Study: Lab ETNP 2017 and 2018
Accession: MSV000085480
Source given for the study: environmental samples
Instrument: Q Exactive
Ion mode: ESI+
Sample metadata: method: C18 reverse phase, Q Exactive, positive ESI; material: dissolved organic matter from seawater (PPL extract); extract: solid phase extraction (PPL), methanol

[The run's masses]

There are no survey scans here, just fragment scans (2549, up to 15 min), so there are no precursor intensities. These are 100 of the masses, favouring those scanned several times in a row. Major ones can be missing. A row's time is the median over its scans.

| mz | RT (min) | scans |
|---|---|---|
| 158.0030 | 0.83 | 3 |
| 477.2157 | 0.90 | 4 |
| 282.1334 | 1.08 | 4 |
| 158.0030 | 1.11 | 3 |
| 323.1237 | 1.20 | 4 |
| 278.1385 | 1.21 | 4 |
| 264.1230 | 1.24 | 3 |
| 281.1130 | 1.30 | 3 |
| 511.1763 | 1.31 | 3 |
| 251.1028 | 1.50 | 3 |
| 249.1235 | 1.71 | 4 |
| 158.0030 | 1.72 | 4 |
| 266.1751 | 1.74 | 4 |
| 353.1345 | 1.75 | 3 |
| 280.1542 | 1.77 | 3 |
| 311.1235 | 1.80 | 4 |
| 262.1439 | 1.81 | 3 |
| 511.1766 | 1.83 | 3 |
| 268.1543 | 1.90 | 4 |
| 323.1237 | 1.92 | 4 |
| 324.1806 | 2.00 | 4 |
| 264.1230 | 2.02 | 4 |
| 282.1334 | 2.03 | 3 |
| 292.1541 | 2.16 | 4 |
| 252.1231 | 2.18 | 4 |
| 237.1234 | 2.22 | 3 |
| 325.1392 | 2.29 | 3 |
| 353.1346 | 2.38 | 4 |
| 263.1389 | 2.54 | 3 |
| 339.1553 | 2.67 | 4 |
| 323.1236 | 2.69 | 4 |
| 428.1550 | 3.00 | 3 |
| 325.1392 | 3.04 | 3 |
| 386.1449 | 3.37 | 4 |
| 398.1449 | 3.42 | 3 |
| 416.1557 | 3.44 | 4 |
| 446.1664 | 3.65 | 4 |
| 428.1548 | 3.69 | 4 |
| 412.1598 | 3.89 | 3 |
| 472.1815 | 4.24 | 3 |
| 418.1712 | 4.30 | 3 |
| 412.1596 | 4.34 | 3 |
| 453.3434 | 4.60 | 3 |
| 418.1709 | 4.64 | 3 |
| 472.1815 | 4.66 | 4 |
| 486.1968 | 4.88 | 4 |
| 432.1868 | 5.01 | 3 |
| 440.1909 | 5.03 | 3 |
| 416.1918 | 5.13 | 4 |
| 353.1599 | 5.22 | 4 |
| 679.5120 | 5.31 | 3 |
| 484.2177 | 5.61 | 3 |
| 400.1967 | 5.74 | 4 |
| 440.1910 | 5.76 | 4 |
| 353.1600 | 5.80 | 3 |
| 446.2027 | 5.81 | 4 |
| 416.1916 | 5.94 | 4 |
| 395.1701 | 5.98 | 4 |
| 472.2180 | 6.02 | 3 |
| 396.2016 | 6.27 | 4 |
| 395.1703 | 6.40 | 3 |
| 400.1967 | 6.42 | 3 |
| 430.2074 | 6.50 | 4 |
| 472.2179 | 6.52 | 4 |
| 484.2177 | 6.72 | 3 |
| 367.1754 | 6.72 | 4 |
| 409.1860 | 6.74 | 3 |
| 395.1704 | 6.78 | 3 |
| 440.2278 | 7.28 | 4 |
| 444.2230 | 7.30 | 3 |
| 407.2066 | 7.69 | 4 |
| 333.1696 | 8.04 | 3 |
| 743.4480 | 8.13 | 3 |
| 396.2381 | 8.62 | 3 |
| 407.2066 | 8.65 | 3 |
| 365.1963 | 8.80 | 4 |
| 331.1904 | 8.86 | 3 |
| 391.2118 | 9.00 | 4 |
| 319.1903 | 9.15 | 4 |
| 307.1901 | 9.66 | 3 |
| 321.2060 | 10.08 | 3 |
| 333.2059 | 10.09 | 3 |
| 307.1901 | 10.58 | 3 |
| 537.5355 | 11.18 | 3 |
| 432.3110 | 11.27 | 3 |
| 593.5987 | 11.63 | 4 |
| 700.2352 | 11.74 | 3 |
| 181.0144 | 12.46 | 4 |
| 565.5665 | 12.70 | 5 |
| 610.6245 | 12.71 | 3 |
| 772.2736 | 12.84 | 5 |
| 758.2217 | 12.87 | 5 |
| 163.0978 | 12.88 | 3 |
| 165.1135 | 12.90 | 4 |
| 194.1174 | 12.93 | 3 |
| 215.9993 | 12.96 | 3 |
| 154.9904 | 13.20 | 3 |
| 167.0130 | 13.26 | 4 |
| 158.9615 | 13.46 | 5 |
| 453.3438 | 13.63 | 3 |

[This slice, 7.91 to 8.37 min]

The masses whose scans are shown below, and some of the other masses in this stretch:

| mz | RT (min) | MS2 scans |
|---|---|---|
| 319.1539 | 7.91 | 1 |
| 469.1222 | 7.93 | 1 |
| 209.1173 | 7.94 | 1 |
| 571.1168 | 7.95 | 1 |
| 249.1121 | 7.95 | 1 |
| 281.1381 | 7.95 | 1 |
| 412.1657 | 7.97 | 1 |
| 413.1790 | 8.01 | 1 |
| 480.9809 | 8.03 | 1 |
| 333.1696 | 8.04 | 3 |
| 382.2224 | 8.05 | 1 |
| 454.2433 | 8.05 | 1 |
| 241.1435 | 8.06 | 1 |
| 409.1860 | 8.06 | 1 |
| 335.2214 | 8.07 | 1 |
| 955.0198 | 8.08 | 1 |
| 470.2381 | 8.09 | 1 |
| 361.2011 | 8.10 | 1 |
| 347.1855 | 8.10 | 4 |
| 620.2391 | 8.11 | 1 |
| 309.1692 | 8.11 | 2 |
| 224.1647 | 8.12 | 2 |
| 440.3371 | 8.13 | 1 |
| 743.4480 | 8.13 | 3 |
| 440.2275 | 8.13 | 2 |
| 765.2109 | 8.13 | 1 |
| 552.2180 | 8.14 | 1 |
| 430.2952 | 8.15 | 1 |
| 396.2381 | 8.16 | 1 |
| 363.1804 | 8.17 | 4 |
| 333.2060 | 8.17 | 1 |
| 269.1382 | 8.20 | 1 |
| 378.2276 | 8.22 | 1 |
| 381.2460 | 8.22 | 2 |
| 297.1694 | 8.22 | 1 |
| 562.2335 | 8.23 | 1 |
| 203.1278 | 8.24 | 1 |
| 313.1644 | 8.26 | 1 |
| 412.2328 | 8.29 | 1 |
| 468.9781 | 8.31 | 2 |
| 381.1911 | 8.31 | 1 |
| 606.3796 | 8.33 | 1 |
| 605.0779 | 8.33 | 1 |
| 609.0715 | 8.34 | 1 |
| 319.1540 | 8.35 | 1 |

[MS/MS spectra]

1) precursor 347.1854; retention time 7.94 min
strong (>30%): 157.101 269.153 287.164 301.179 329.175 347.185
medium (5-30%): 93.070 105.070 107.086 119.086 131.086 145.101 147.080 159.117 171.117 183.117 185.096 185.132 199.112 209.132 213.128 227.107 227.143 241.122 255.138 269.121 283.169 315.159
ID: Ion formula C20H27O5+; adduct and structure open.
Annotated peaks:
  93.070 C7H9+
  105.070 C8H9+
  107.086 C8H11+
  119.086 C9H11+
  131.086 C10H11+
  145.101 C11H13+
  147.080 C10H11O+
  157.101 C12H13+
  159.117 C12H15+
  171.117 C13H15+
  183.117 C14H15+
  185.096 C13H13O+
  185.132 C14H17+
  199.112 C14H15O+
  209.132 C16H17+
  213.128 C15H17O+
  227.107 C15H15O2+
  227.143 C16H19O+
  241.122 C16H17O2+
  255.138 C17H19O2+ (loss of C3H8O3)
  269.153 C18H21O2+ (loss of C2H6O3)
  283.169 C19H23O2+ (loss of CH2O2 + H2O)
  287.164 C18H23O3+ (loss of C2H4O2)
  301.179 C19H25O3+ (loss of CH2O2)
  315.159 C19H23O4+ (loss of CH4O)
  329.175 C20H25O4+ (loss of H2O)
  347.185 C20H27O5+ precursor

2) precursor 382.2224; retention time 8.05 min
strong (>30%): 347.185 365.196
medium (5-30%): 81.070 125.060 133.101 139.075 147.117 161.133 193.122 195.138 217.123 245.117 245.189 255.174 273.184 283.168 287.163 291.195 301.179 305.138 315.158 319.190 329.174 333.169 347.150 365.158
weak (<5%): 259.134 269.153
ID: Ion C20H32NO6+, likely [M+NH4]+ of C20H28O6; structure open.
Annotated peaks:
  81.070 C6H9+
  125.060 C7H9O2+
  139.075 C8H11O2+
  147.117 C11H15+
  161.133 C12H17+
  193.122 C12H17O2+
  195.138 C12H19O2+
  217.123 C14H17O2+
  245.189 C17H25O+
  255.174 C18H23O+
  269.153 C18H21O2+
  273.184 C18H25O2+
  283.168 C19H23O2+
  287.163 C18H23O3+
  291.195 C18H27O3+ (loss of C2H5NO3)
  301.179 C19H25O3+
  305.138 C17H21O5+
  315.158 C19H23O4+
  319.190 C19H27O4+ (loss of CH5NO2)
  329.174 C20H25O4+ (loss of 2 H2O + NH3)
  333.169 C19H25O5+
  347.185 C20H27O5+ (loss of H2O + NH3)
  365.196 C20H29O6+ (loss of NH3)

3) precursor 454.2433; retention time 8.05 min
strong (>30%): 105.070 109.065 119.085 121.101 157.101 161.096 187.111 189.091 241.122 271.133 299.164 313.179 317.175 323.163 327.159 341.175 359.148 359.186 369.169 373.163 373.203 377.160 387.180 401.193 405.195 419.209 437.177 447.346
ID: Ion C23H36NO8+, likely [M+NH4]+ of C23H32O8; structure open. Class: Prenol lipids.
Annotated peaks:
  105.070 C8H9+
  109.065 C7H9O+
  119.085 C9H11+
  121.101 C9H13+
  157.101 C12H13+
  161.096 C11H13O+
  187.111 C13H15O+
  189.091 C12H13O2+
  241.122 C16H17O2+
  313.179 C20H25O3+
  317.175 C19H25O4+
  323.163 C21H23O3+
  327.159 C20H23O4+
  341.175 C21H25O4+
  359.148 C20H23O6+
  359.186 C21H27O5+
  369.169 C22H25O5+
  373.163 C21H25O6+
  377.160 C20H25O7+
  387.180 C22H27O6+

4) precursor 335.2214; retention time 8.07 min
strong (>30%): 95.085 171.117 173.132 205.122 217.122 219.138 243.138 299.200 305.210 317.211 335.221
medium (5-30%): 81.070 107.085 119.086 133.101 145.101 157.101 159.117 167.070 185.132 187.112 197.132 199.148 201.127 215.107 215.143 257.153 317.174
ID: Ion formula C20H31O4+; adduct and structure open.
Annotated peaks:
  81.070 C6H9+
  95.085 C7H11+
  107.085 C8H11+
  119.086 C9H11+
  145.101 C11H13+
  157.101 C12H13+
  159.117 C12H15+
  167.070 C9H11O3+
  171.117 C13H15+
  173.132 C13H17+
  185.132 C14H17+
  187.112 C13H15O+
  199.148 C15H19+
  201.127 C14H17O+
  205.122 C13H17O2+
  215.143 C15H19O+
  217.122 C14H17O2+
  219.138 C14H19O2+
  257.153 C17H21O2+
  299.200 C20H27O2+ (loss of 2 H2O)
  305.210 C19H29O3+ (loss of CH2O)
  317.211 C20H29O3+ (loss of H2O)
  335.221 C20H31O4+ precursor

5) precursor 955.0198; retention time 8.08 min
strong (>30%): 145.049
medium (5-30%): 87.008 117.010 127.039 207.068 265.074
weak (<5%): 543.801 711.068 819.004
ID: Fragments with one fitting formula: 127.039 C6H7O3+, 87.008 C3H3O3+. Formula: undetermined. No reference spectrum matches.

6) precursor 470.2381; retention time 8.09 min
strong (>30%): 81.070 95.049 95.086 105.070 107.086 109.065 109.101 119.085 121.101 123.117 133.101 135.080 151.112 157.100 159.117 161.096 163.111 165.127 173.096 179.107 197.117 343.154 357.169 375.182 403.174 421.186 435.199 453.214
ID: Best ion formula, uncertain: C23H36NO9+.
Annotated peaks:
  81.070 C6H9+
  95.049 C6H7O+
  95.086 C7H11+
  105.070 C8H9+
  107.086 C8H11+
  109.065 C7H9O+
  109.101 C8H13+
  119.085 C9H11+
  121.101 C9H13+
  123.117 C9H15+
  135.080 C9H11O+
  151.112 C10H15O+
  157.100 C12H13+
  159.117 C12H15+
  161.096 C11H13O+
  163.111 C11H15O+
  165.127 C11H17O+
  173.096 C12H13O+
  179.107 C11H15O2+
  197.117 C11H17O3+
  343.154 C20H23O5+
  357.169 C21H25O5+
  375.182 C21H27O6+
  403.174 C22H27O7+
  421.186 C22H29O8+
  453.214 C23H33O9+ (loss of NH3)

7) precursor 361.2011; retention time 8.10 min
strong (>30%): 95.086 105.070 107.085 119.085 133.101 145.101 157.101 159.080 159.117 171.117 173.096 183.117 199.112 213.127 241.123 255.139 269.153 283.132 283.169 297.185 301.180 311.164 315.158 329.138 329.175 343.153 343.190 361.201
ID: Ion formula C21H29O5+; adduct and structure open.
Annotated peaks:
  95.086 C7H11+
  105.070 C8H9+
  107.085 C8H11+
  119.085 C9H11+
  145.101 C11H13+
  157.101 C12H13+
  159.080 C11H11O+
  159.117 C12H15+
  171.117 C13H15+
  173.096 C12H13O+
  183.117 C14H15+
  199.112 C14H15O+
  213.127 C15H17O+
  241.123 C16H17O2+
  255.139 C17H19O2+
  269.153 C18H21O2+ (loss of C3H8O3)
  283.132 C18H19O3+
  283.169 C19H23O2+ (loss of C2H6O3)
  297.185 C20H25O2+ (loss of CH2O2 + H2O)
  301.180 C19H25O3+ (loss of C2H4O2)
  311.164 C20H23O3+
  315.158 C19H23O4+ (loss of C2H6O)
  329.175 C20H25O4+ (loss of CH4O)
  343.190 C21H27O4+ (loss of H2O)
  361.201 C21H29O5+ precursor

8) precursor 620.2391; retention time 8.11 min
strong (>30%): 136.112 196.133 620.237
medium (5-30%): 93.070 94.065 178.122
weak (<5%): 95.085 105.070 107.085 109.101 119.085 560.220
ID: Level 4: C23H42NO18+.
Annotated peaks:
  93.070 C7H9+
  94.065 C6H8N+
  119.085 C9H11+
  136.112 C9H14N+
  178.122 C11H16NO+
  196.133 C11H18NO2+
  620.237 C23H42NO18+ precursor

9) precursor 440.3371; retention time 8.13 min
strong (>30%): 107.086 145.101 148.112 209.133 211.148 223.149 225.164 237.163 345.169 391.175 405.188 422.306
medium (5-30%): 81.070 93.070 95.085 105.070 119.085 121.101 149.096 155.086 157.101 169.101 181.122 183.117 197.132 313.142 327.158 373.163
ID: Ion C25H46NO5+, likely [M+H]+ of C25H45NO5; structure open. This scan alone may not settle the call.
Annotated peaks:
  81.070 C6H9+
  93.070 C7H9+
  95.085 C7H11+
  105.070 C8H9+
  107.086 C8H11+
  119.085 C9H11+
  121.101 C9H13+
  145.101 C11H13+
  148.112 C10H14N+
  149.096 C10H13O+
  155.086 C12H11+
  157.101 C12H13+
  169.101 C13H13+
  181.122 C11H17O2+
  183.117 C14H15+
  197.132 C15H17+
  209.133 C16H17+
  211.148 C16H19+
  223.149 C17H19+
  225.164 C17H21+
  237.163 C18H21+

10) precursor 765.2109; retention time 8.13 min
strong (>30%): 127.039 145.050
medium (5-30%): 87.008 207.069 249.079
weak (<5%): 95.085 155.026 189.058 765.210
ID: Fragments with one fitting formula: 145.050 C6H9O4+, 127.039 C6H7O3+, 87.008 C3H3O3+. Formula: undetermined. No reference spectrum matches.

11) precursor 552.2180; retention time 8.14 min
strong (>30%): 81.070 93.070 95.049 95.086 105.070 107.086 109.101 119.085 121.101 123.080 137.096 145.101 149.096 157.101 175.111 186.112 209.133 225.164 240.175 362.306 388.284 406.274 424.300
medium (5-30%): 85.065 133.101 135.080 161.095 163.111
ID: Fragments with one fitting formula: 157.101 C12H13+, 149.096 C10H13O+, 145.101 C11H13+, 137.096 C9H13O+, 135.080 C9H11O+, 123.080 C8H11O+, 121.101 C9H13+, 119.085 C9H11+, 109.101 C8H13+, 107.086 C8H11+, 105.070 C8H9+, 95.086 C7H11+, 95.049 C6H7O+, 93.070 C7H9+, 85.065 C5H9O+, 81.070 C6H9+. Formula: undetermined. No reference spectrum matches.

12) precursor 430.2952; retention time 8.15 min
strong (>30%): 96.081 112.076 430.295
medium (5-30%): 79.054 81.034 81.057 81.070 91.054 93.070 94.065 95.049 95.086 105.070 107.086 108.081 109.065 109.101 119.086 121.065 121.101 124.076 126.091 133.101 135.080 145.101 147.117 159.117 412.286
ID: Ion formula C26H40NO4+; adduct and structure open.
Annotated peaks:
  79.054 C6H7+
  81.034 C5H5O+
  81.070 C6H9+
  91.054 C7H7+
  93.070 C7H9+
  94.065 C6H8N+
  95.049 C6H7O+
  95.086 C7H11+
  96.081 C6H10N+
  105.070 C8H9+
  107.086 C8H11+
  108.081 C7H10N+
  109.065 C7H9O+
  109.101 C8H13+
  112.076 C6H10NO+
  119.086 C9H11+
  121.065 C8H9O+
  121.101 C9H13+
  124.076 C7H10NO+
  126.091 C7H12NO+
  135.080 C9H11O+
  145.101 C11H13+
  147.117 C11H15+
  159.117 C12H15+
  412.286 C26H38NO3+ (loss of H2O)
  430.295 C26H40NO4+ precursor

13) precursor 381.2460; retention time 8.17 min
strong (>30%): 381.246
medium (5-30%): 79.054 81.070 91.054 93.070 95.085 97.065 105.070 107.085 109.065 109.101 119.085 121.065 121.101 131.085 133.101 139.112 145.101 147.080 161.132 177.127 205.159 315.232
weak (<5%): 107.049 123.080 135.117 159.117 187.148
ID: Tentative formulas, best first: C22H37O3S+, score 0.54. Under C22H37O3S+: assigned ions: 315.232 C21H31O2+, 205.159 C14H21O+, 187.148 C14H19+, 177.127 C12H17O+, 161.132 C12H17+, 159.117 C12H15+, 147.080 C10H11O+, 145.101 C11H13+, 139.112 C9H15O+, 135.117 C10H15+, 131.085 C10H11+, 123.080 C8H11O+, 121.101 C9H13+, 121.065 C8H9O+, 119.085 C9H11+, 109.101 C8H13+, 109.065 C7H9O+, 107.085 C8H11+, 107.049 C7H7O+, 105.070 C8H9+, 97.065 C6H9O+, 95.085 C7H11+, 93.070 C7H9+, 91.054 C7H7+, 81.070 C6H9+, 79.054 C6H7+. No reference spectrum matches.

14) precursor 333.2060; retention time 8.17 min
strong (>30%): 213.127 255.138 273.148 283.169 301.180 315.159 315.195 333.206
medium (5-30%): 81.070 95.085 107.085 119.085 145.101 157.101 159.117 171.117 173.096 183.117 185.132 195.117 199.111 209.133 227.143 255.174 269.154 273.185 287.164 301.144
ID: Ion formula C20H29O4+; adduct and structure open.
Annotated peaks:
  81.070 C6H9+
  95.085 C7H11+
  107.085 C8H11+
  119.085 C9H11+
  145.101 C11H13+
  157.101 C12H13+
  159.117 C12H15+
  171.117 C13H15+
  173.096 C12H13O+
  183.117 C14H15+
  185.132 C14H17+
  199.111 C14H15O+
  213.127 C15H17O+
  227.143 C16H19O+
  255.138 C17H19O2+
  255.174 C18H23O+ (loss of C2H6O3)
  269.154 C18H21O2+
  273.148 C17H21O3+ (loss of C3H8O)
  273.185 C18H25O2+ (loss of C2H4O2)
  283.169 C19H23O2+
  287.164 C18H23O3+ (loss of C2H6O)
  301.180 C19H25O3+ (loss of CH4O)
  315.195 C20H27O3+ (loss of H2O)
  333.206 C20H29O4+ precursor

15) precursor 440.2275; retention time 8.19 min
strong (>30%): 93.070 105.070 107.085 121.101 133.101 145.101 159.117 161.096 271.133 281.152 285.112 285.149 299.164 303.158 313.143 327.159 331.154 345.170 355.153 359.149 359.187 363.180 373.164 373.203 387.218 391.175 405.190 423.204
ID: Ion C22H34NO8+, likely [M+NH4]+ of C22H30O8; structure open.
Annotated peaks:
  93.070 C7H9+
  105.070 C8H9+
  107.085 C8H11+
  121.101 C9H13+
  145.101 C11H13+
  159.117 C12H15+
  161.096 C11H13O+
  281.152 C19H21O2+
  299.164 C19H23O3+
  313.143 C19H21O4+
  327.159 C20H23O4+
  331.154 C19H23O5+
  345.170 C20H25O5+
  355.153 C21H23O5+
  359.149 C20H23O6+
  359.187 C21H27O5+
  363.180 C20H27O6+ (loss of C2H7NO2)
  373.164 C21H25O6+
  391.175 C21H27O7+
  405.190 C22H29O7+ (loss of H2O + NH3)

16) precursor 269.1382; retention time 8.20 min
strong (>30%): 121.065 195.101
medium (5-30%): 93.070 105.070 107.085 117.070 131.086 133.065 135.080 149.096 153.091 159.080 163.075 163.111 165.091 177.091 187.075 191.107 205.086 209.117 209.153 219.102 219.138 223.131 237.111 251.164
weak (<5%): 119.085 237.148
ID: Ion formula C14H21O5+; adduct and structure open.
Annotated peaks:
  93.070 C7H9+
  105.070 C8H9+
  107.085 C8H11+
  117.070 C9H9+
  119.085 C9H11+
  121.065 C8H9O+
  131.086 C10H11+
  133.065 C9H9O+
  135.080 C9H11O+
  149.096 C10H13O+
  153.091 C9H13O2+
  159.080 C11H11O+
  163.075 C10H11O2+
  163.111 C11H15O+
  165.091 C10H13O2+
  177.091 C11H13O2+ (loss of C3H8O3)
  187.075 C12H11O2+
  191.107 C12H15O2+ (loss of C2H6O3)
  195.101 C11H15O3+ (loss of C3H6O2)
  205.086 C12H13O3+
  209.117 C12H17O3+ (loss of C2H4O2)
  219.102 C13H15O3+
  237.111 C13H17O4+ (loss of CH4O)

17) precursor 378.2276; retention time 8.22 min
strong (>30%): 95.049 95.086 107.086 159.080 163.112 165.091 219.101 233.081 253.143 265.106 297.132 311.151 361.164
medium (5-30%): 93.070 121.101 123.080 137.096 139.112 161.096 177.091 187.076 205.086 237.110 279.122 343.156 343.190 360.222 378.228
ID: Ion C21H32NO5+, likely [M+NH4]+ of C21H28O5; structure open.
Possible structures for C21H28O5 [M+NH4]+ (probability):
  Roxibolone, CC12C=C(C(=O)O)C(=O)C=C1CCC1C2C(O)CC2(C)C1CCC2(C)O: 0.12
  none of these: 0.88
Annotated peaks:
  93.070 C7H9+
  95.049 C6H7O+
  95.086 C7H11+
  107.086 C8H11+
  121.101 C9H13+
  123.080 C8H11O+
  137.096 C9H13O+
  139.112 C9H15O+
  159.080 C11H11O+
  161.096 C11H13O+
  163.112 C11H15O+
  165.091 C10H13O2+
  177.091 C11H13O2+
  187.076 C12H11O2+
  205.086 C12H13O3+
  219.101 C13H15O3+
  233.081 C13H13O4+
  253.143 C14H21O4+
  265.106 C14H17O5+
  279.122 C15H19O5+ (loss of C6H13N)
  343.190 C21H27O4+ (loss of H2O + NH3)
  378.228 C21H32NO5+ precursor

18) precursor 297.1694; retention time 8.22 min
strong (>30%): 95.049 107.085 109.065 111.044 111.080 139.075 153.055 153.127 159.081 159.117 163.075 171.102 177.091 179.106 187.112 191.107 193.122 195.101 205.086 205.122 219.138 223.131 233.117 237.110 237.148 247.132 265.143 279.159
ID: Ion formula C16H25O5+; adduct and structure open.
Annotated peaks:
  95.049 C6H7O+
  107.085 C8H11+
  109.065 C7H9O+
  111.044 C6H7O2+
  111.080 C7H11O+
  139.075 C8H11O2+
  153.055 C8H9O3+
  153.127 C10H17O+
  159.081 C11H11O+
  159.117 C12H15+
  163.075 C10H11O2+
  171.102 C9H15O3+
  177.091 C11H13O2+
  179.106 C11H15O2+
  187.112 C13H15O+
  191.107 C12H15O2+
  193.122 C12H17O2+
  195.101 C11H15O3+
  205.122 C13H17O2+ (loss of C3H8O3)
  219.138 C14H19O2+ (loss of C2H6O3)
  233.117 C14H17O3+
  237.148 C14H21O3+ (loss of C2H4O2)
  247.132 C15H19O3+
  265.143 C15H21O4+ (loss of CH4O)
  279.159 C16H23O4+ (loss of H2O)

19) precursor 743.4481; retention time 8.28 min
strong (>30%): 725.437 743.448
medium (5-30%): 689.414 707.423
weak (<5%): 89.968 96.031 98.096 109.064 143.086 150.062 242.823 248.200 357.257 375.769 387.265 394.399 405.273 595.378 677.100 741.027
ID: Mass differences fit H2O to 725.437, 3 H2O to 689.414. Fragments with one fitting formula: 143.086 C11H11+, 98.096 C6H12N+. Formula: undetermined. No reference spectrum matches.

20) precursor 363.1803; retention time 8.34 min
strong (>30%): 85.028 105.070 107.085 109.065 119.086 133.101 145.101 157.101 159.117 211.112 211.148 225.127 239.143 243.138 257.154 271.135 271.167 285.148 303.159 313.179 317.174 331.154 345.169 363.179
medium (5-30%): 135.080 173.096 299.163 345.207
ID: Ion formula C20H27O6+; adduct and structure open. This scan alone may not settle the call.
Annotated peaks:
  85.028 C4H5O2+
  105.070 C8H9+
  107.085 C8H11+
  109.065 C7H9O+
  119.086 C9H11+
  135.080 C9H11O+
  145.101 C11H13+
  157.101 C12H13+
  159.117 C12H15+
  173.096 C12H13O+
  211.112 C15H15O+
  211.148 C16H19+
  225.127 C16H17O+
  239.143 C17H19O+
  243.138 C16H19O2+
  257.154 C17H21O2+
  285.148 C18H21O3+ (loss of C2H6O3)
  299.163 C19H23O3+ (loss of CH2O2 + H2O)
  303.159 C18H23O4+ (loss of C2H4O2)
  317.174 C19H25O4+ (loss of CH2O2)
  331.154 C19H23O5+ (loss of CH4O)
  345.169 C20H25O5+ (loss of H2O)
  363.179 C20H27O6+ precursor

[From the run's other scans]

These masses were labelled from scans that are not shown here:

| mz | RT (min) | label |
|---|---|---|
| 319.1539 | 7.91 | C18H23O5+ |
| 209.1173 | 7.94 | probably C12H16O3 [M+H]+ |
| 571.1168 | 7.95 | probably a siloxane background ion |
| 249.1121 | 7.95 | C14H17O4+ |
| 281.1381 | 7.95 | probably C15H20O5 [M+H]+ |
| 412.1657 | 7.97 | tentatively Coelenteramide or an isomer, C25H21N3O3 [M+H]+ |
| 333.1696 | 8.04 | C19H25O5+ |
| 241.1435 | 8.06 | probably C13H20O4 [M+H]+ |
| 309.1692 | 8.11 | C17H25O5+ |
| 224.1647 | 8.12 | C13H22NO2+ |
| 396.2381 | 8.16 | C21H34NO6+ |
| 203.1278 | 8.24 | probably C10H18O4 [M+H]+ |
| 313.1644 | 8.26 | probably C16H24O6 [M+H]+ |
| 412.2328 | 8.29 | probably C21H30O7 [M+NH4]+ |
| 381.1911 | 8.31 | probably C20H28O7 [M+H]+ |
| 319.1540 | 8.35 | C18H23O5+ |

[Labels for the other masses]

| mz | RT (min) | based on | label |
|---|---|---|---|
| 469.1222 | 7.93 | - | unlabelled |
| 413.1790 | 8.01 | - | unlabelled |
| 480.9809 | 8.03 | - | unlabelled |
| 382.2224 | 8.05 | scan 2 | probably C20H28O6 [M+NH4]+ |
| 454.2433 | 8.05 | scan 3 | probably C23H32O8 [M+NH4]+ |
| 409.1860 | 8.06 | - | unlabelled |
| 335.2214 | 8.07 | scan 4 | C20H31O4+ |
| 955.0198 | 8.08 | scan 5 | unlabelled |
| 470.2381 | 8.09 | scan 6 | tentatively C23H36NO9+ |
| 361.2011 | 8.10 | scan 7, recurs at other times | C21H29O5+ (perhaps background, or a peak's tail) |
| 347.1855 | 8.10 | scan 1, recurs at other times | C20H27O5+ (perhaps background, or a peak's tail) |
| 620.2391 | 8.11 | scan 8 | C23H42NO18+ |
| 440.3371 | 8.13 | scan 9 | probably C25H45NO5 [M+H]+ |
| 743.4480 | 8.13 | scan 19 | unlabelled |
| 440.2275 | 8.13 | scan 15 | probably C22H30O8 [M+NH4]+ |
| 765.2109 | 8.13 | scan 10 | unlabelled |
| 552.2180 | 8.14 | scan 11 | unlabelled |
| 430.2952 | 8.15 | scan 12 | C26H40NO4+ |
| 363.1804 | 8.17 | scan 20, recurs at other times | probably C20H27O6+ (perhaps background, or a peak's tail) |
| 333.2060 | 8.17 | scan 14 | C20H29O4+ |
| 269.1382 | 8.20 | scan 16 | C14H21O5+ |
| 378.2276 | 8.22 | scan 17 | probably C21H28O5 [M+NH4]+ |
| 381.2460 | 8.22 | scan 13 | unlabelled |
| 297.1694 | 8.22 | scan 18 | C16H25O5+ |
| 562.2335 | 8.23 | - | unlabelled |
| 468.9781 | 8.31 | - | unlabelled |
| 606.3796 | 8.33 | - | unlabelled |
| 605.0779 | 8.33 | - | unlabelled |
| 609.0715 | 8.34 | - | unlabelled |